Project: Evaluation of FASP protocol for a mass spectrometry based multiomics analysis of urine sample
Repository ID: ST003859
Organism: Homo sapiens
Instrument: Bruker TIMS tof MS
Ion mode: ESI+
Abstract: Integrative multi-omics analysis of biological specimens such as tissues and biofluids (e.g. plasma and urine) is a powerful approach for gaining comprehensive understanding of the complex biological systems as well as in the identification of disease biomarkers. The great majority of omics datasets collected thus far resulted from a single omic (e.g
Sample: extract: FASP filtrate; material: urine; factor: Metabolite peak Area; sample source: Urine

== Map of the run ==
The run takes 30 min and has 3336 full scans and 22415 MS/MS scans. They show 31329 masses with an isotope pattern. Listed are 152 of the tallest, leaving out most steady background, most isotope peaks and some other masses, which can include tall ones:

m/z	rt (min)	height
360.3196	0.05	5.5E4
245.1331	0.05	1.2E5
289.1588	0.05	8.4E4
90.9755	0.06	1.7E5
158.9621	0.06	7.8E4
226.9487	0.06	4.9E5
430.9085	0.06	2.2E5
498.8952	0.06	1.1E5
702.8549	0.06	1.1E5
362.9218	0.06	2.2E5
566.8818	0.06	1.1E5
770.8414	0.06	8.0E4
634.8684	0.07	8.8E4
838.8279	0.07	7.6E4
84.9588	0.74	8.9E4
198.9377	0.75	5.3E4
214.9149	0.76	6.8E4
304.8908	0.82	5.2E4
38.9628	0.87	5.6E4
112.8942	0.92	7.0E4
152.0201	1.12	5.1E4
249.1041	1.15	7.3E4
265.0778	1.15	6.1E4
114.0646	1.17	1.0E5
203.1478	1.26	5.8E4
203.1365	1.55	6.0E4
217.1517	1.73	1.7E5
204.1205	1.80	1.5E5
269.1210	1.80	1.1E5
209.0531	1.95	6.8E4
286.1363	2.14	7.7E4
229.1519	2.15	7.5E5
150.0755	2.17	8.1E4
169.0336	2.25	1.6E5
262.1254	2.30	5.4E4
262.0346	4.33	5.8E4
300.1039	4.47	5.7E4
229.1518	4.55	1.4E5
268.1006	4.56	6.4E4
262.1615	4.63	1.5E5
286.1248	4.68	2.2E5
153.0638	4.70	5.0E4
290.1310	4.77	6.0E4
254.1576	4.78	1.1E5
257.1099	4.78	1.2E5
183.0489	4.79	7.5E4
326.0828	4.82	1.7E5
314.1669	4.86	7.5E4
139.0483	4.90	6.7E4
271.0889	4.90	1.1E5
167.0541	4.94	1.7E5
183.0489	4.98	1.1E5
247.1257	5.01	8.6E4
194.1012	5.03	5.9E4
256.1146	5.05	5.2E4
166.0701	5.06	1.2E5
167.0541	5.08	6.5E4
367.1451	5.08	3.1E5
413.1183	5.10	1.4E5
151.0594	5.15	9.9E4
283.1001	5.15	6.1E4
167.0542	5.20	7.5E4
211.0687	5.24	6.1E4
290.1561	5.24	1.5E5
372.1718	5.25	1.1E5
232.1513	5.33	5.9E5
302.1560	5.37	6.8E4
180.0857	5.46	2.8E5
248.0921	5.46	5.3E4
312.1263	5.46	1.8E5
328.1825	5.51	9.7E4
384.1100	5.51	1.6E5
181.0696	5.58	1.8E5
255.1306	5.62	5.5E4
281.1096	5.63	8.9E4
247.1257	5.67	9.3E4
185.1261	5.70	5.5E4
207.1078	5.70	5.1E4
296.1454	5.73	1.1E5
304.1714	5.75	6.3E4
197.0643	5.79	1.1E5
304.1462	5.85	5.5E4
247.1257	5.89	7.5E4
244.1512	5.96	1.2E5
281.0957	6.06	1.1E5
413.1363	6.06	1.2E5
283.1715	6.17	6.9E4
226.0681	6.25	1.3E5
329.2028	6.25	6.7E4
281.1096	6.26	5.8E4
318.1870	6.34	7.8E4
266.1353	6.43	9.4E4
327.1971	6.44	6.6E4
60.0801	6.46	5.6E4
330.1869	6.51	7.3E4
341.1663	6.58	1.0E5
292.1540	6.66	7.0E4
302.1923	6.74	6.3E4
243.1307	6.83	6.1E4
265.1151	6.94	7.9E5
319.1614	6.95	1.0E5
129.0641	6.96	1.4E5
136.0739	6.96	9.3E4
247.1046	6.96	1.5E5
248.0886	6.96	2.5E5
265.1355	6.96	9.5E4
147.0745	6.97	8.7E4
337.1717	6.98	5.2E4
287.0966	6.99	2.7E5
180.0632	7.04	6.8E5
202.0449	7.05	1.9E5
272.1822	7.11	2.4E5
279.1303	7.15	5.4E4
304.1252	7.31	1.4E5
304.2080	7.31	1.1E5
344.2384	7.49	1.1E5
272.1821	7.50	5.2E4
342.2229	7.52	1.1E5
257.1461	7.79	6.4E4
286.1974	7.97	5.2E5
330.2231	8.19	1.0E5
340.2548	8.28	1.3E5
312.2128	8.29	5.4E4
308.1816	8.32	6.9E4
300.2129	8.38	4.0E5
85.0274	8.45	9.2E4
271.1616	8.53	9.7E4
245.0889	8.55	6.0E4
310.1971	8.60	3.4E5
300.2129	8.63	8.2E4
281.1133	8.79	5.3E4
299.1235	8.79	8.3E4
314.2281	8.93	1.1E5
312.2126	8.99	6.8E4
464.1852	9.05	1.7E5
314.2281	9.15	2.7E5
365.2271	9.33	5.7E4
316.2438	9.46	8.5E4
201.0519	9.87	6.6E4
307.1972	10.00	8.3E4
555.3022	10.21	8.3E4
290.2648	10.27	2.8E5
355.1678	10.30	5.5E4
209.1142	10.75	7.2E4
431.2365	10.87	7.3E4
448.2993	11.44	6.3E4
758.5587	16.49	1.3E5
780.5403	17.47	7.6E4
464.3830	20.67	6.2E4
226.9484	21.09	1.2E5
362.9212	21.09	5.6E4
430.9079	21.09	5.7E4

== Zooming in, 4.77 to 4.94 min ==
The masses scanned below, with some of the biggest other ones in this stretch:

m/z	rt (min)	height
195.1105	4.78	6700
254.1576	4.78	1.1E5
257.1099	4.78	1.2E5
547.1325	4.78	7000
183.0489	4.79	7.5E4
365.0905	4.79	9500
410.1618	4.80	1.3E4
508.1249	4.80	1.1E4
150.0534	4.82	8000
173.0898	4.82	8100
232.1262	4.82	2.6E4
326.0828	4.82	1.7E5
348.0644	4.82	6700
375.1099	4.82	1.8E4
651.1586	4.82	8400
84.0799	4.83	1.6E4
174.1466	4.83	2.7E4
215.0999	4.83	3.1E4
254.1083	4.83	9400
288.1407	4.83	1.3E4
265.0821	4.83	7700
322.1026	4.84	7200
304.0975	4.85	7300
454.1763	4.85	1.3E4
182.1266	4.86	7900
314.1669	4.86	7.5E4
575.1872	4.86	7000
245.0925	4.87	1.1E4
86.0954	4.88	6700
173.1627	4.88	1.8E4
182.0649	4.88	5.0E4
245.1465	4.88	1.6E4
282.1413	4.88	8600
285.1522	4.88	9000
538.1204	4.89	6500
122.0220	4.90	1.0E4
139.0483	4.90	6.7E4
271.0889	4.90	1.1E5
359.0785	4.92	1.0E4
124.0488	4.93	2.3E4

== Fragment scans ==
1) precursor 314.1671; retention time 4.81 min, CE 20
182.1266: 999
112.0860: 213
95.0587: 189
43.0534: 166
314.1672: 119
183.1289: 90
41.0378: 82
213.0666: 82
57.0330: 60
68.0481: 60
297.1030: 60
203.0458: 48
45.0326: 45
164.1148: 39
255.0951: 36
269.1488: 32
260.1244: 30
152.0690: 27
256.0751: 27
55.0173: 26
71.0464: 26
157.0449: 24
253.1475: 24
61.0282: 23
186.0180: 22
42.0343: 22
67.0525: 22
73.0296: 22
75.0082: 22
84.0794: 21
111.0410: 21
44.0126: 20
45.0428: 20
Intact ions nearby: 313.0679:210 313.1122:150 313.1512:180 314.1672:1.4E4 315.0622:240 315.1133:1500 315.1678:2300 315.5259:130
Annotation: Assigned ions: 182.1266 C9H16N3O+, 112.0860 C5H10N3+. C14H24N3O5+; most likely C14H23N3O5 as [M+H]+. No structure assigned.

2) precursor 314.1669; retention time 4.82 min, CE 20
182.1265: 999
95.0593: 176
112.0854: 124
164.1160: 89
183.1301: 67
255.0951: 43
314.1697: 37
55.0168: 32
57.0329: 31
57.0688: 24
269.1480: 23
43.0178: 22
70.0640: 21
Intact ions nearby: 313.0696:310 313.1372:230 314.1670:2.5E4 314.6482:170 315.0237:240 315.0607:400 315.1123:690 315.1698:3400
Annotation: Assigned product ions: 182.1265 C9H16N3O+, 112.0854 C5H10N3+, 95.0593 C5H7N2+. C14H24N3O5+; most likely C14H23N3O5 as [M+H]+. No structure assigned.

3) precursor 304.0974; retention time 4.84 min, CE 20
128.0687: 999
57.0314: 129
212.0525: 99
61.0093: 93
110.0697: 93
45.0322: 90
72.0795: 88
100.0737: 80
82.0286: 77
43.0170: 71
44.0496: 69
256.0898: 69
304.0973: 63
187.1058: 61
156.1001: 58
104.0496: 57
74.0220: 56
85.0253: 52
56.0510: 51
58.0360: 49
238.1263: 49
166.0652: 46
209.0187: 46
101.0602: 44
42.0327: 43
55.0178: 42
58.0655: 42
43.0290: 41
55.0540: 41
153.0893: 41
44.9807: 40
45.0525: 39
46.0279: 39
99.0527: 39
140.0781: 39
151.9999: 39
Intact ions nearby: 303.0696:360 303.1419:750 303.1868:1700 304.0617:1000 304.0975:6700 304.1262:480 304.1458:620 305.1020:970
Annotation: Precursor loses C6H8O6 to 128.0687. Fragments with one fitting formula: 72.0795 C4H10N+, 57.0314 C3H5O+, 45.0322 C2H5O+, 44.0496 C2H6N+, 43.0170 C2H3O+.

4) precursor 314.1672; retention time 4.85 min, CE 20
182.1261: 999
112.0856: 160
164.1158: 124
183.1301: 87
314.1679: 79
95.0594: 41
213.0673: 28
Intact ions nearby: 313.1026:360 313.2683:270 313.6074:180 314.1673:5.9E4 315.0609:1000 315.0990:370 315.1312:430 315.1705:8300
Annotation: C14H24N3O5+; most likely C14H23N3O5 as [M+H]+. No structure assigned.

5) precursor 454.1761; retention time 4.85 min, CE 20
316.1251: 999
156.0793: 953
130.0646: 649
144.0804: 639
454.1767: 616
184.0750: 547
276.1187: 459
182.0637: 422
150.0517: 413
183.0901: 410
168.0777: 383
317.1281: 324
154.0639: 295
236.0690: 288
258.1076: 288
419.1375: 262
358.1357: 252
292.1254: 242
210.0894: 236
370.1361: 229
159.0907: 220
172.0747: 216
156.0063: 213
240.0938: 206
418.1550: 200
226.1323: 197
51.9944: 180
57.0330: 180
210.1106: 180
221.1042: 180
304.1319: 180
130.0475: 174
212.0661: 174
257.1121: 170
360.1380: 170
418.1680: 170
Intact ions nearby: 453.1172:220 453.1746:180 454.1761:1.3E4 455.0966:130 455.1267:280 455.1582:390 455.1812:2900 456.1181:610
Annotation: Precursor loses H2O + NH3 to 419.1375, 2 H2O to 418.1550, C6H10O5 to 292.1254. Fragments with one fitting formula: 57.0330 C3H5O+. Candidate ion formulas, none certain: C24H28N3O4S+ 0.38.

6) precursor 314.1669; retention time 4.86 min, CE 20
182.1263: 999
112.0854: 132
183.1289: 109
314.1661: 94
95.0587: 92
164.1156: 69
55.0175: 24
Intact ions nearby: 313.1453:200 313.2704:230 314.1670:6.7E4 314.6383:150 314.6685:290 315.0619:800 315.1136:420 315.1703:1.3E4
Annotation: C14H24N3O5+; most likely C14H23N3O5 as [M+H]+. No structure assigned.

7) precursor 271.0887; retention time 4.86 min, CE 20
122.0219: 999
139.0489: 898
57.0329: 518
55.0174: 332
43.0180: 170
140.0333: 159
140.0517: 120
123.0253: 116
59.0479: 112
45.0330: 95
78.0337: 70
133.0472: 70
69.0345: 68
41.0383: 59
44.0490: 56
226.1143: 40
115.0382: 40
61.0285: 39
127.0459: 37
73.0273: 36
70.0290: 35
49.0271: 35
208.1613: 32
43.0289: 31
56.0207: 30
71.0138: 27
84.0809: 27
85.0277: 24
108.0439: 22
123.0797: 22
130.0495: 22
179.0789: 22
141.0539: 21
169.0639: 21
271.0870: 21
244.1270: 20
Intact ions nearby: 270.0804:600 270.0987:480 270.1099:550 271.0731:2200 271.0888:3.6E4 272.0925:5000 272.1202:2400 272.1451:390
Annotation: C11H15N2O6+; most likely C11H14N2O6 as [M+H]+. No structure assigned.

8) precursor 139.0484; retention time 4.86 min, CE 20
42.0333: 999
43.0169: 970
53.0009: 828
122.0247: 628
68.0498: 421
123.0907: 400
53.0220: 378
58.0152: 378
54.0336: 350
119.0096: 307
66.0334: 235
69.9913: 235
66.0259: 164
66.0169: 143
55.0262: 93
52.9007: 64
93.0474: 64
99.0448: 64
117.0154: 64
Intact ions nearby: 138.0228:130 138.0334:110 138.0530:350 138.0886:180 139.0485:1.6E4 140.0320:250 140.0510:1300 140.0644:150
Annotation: Comes out with scan 7, which has this ion among its fragments, so it may be a piece formed before the scan. Going by this scan only: Ion formula probably C6H7N2O2+.

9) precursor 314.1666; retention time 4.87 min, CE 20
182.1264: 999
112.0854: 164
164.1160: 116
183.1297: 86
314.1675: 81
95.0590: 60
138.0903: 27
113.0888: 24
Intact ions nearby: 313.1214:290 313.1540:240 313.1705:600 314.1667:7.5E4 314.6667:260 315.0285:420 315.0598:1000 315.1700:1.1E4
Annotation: Fragments: 182.1264 C9H16N3O+, 164.1160 C9H14N3+, 112.0854 C5H10N3+, 95.0590 C5H7N2+. C14H24N3O5+; most likely C14H23N3O5 as [M+H]+. No structure assigned.

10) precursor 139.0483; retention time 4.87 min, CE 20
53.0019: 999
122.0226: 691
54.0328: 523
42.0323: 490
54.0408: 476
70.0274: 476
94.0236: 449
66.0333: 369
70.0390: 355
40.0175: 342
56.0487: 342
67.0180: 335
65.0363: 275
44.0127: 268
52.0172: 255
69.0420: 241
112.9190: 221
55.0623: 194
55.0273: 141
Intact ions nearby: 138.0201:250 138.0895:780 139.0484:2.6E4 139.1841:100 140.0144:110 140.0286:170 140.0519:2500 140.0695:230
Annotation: Comes out with scan 7, whose fragments include this mass, so it may be a piece formed before the scan. Going by this scan only: Composition C6H7N2O2+; not identified further.
Chance of each structure for C6H6N2O2 [M+H]+: 6-aminonicotinic acid, Nc1ccc(C(=O)O)cn1 0.32; 2,5-dimethylidene-1,3-diazinane-4,6-dione, C=c1[nH]c(=O)c(=C)c(=O)[nH]1 0.04; not listed 0.64

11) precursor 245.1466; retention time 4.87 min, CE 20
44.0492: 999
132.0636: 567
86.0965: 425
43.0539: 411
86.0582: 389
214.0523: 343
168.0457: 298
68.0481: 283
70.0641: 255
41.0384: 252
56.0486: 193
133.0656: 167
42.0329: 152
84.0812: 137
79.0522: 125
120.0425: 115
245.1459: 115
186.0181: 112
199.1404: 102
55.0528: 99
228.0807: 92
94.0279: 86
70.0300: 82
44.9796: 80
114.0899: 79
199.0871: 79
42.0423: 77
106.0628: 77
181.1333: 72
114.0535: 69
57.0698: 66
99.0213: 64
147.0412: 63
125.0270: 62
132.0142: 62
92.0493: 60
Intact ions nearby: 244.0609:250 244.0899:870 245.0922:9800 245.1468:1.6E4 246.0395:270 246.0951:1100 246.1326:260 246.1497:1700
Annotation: Precursor loses CH2O2 to 199.1404. C11H21N2O4+; most likely C11H20N2O4 as [M+H]+. No structure assigned. Likely class: Carboxylic acids and derivatives. This scan alone may not settle the call.
Chance of each structure for C11H20N2O4 [M+H]+: CC(C)CC(N)C(=O)N1CC(O)CC1C(=O)O 0.24; not listed 0.76

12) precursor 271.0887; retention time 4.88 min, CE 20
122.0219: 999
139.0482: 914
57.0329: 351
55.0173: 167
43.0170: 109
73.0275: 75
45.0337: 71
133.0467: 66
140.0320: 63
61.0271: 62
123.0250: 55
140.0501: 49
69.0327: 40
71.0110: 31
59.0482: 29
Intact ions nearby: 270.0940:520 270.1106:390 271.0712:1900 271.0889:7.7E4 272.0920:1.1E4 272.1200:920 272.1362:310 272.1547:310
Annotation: Fragment formulas: 139.0482 C6H7N2O2+, 122.0219 C6H4NO2+, 57.0329 C3H5O+. C11H15N2O6+; most likely C11H14N2O6 as [M+H]+. No structure assigned.

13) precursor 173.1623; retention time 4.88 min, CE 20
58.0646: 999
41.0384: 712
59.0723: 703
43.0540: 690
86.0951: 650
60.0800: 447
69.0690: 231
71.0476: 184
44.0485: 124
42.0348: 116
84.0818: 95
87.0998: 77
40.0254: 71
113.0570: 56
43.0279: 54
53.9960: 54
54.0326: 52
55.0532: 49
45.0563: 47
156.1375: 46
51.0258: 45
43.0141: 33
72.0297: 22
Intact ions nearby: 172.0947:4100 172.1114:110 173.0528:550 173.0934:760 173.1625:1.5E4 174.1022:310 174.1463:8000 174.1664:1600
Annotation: Composition C9H21N2O+; not identified further.

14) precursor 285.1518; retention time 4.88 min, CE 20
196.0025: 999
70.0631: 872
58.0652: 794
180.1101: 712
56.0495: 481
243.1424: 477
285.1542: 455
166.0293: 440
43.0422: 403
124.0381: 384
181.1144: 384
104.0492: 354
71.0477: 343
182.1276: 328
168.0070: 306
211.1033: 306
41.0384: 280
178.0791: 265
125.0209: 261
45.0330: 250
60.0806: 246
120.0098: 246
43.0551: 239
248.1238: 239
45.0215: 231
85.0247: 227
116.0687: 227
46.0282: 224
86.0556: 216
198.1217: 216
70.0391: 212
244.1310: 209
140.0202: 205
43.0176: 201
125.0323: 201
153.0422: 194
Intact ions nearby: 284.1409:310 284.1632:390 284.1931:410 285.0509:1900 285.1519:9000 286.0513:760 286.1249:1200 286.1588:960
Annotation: Precursor loses C2H2O to 243.1424. Fragments with one fitting formula: 70.0631 C4H8N+, 58.0652 C3H8N+, 56.0495 C3H6N+, 45.0330 C2H5O+, 41.0384 C3H5+. Commonly read as 70.0631 (proline immonium), though other structures fit.

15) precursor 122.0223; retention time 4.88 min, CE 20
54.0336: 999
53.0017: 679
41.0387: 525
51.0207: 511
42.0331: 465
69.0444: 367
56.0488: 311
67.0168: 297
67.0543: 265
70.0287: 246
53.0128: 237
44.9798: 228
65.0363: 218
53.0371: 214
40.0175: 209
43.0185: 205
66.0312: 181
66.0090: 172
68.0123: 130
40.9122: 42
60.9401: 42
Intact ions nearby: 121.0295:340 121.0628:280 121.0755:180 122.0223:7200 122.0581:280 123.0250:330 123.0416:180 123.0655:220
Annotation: Comes out with scan 7, whose fragments include this mass, so it may be a piece formed before the scan. Going by this scan only: Composition C6H4NO2+; not identified further. This ion alone may not settle the call.

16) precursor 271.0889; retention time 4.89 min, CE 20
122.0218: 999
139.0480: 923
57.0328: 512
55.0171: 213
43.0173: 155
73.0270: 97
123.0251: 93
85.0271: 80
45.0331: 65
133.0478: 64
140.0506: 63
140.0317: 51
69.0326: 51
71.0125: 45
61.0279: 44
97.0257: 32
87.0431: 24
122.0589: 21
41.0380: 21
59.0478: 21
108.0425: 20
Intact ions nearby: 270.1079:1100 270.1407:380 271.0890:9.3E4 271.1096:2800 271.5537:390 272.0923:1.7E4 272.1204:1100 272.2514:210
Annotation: C11H15N2O6+; most likely C11H14N2O6 as [M+H]+. No structure assigned.

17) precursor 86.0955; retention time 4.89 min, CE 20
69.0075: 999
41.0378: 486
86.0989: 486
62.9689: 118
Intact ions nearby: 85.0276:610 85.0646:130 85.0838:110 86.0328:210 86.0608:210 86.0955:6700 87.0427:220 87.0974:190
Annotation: Precursor loses C2H7N to 41.0378. Ion formula probably C5H12N+. Some main peaks are unassigned, so the spectrum may be mixed.

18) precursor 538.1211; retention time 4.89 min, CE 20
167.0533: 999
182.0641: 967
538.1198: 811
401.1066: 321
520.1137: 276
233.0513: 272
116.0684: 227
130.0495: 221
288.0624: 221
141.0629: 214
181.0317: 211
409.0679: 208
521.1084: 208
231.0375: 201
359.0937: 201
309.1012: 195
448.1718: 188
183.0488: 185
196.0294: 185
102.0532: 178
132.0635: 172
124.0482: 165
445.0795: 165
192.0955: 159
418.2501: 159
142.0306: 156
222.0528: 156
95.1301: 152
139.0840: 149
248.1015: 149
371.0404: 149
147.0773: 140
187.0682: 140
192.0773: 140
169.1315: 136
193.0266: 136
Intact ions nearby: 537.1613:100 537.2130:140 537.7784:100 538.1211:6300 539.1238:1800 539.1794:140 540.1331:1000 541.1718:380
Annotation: Precursor loses H2O to 520.1137. Fragments with one fitting formula: 132.0635 C5H10NO3+, 116.0684 C5H10NO2+, 102.0532 C4H8NO2+.

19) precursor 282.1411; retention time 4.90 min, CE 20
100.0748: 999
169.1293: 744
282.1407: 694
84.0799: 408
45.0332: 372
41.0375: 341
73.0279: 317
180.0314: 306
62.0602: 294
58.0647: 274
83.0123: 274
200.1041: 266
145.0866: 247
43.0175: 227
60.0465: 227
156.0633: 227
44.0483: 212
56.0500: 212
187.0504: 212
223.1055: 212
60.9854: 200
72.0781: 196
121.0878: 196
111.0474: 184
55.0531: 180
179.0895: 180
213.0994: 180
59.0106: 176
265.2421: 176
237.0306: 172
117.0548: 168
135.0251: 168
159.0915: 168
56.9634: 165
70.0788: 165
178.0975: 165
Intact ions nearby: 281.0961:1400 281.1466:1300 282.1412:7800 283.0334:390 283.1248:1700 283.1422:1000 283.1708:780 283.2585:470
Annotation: Fragments with one fitting formula: 84.0799 C5H10N+, 73.0279 C3H5O2+, 62.0602 C2H8NO+, 45.0332 C2H5O+, 41.0375 C3H5+. Commonly read as 84.0799 (lysine or pipecolate immonium), though other structures fit.

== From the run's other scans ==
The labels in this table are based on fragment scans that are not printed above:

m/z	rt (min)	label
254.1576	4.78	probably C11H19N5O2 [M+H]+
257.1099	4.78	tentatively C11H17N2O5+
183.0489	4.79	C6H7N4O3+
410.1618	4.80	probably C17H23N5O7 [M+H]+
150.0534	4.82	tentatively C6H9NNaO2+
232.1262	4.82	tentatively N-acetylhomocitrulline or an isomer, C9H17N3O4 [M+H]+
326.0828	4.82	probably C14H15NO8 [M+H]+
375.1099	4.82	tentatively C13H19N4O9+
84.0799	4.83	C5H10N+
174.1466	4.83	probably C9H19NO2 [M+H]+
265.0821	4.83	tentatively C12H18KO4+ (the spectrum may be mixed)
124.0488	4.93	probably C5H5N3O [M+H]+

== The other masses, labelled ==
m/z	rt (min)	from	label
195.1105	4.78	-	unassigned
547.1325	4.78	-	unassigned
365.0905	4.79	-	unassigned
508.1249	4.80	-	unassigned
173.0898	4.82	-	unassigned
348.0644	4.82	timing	probably [M+Na]+ of the molecule that gives 326.0828 (C14H15NO8)
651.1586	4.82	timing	probably [2M+H]+ of the molecule that gives 326.0828 (C14H15NO8)
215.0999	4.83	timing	probably [M+H-NH3]+ of the molecule that gives 232.1262 (tentatively N-acetylhomocitrulline or an isomer)
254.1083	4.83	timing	probably [M+Na]+ of the molecule that gives 232.1262 (tentatively N-acetylhomocitrulline or an isomer)
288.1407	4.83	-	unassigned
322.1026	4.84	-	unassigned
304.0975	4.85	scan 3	unassigned
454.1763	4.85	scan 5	unassigned
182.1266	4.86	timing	probably an in-source fragment of the molecule that gives 314.1669 (C14H23N3O5)
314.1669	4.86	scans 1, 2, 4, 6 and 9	probably C14H23N3O5 [M+H]+
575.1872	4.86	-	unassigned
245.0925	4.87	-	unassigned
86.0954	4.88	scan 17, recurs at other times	tentatively C5H12N+ (the spectrum may be mixed) (perhaps background, or a peak's tail)
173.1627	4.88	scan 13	C9H21N2O+
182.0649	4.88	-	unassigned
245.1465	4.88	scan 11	probably C11H20N2O4 [M+H]+
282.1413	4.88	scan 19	unassigned
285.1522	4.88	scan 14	unassigned
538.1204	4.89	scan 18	unassigned
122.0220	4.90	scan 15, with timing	C6H4NO2+, probably an in-source fragment of the molecule that gives 271.0889 (C11H14N2O6)
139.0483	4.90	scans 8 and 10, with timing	C6H7N2O2+, probably an in-source fragment of the molecule that gives 271.0889 (C11H14N2O6)
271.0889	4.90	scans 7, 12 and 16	probably C11H14N2O6 [M+H]+
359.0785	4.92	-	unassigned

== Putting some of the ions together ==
- At 4.82 min, 3 masses probably come from one molecule, tentatively N-acetylhomocitrulline or an isomer (C9H17N3O4): 232.1262 [M+H]+, 254.1083 [M+Na]+ and 215.0999 [M+H-NH3]+.
- At 4.82 min, 3 masses probably come from one molecule, C14H15NO8: 326.0828 [M+H]+, 348.0644 [M+Na]+ and 651.1586 [2M+H]+.
- At 4.86 min, 2 masses probably come from one molecule, C14H23N3O5: 314.1669 [M+H]+ and 182.1266 fragment.
- At 4.90 min, 3 masses probably come from one molecule, C11H14N2O6: 271.0889 [M+H]+, 122.0220 fragment and 139.0483 fragment.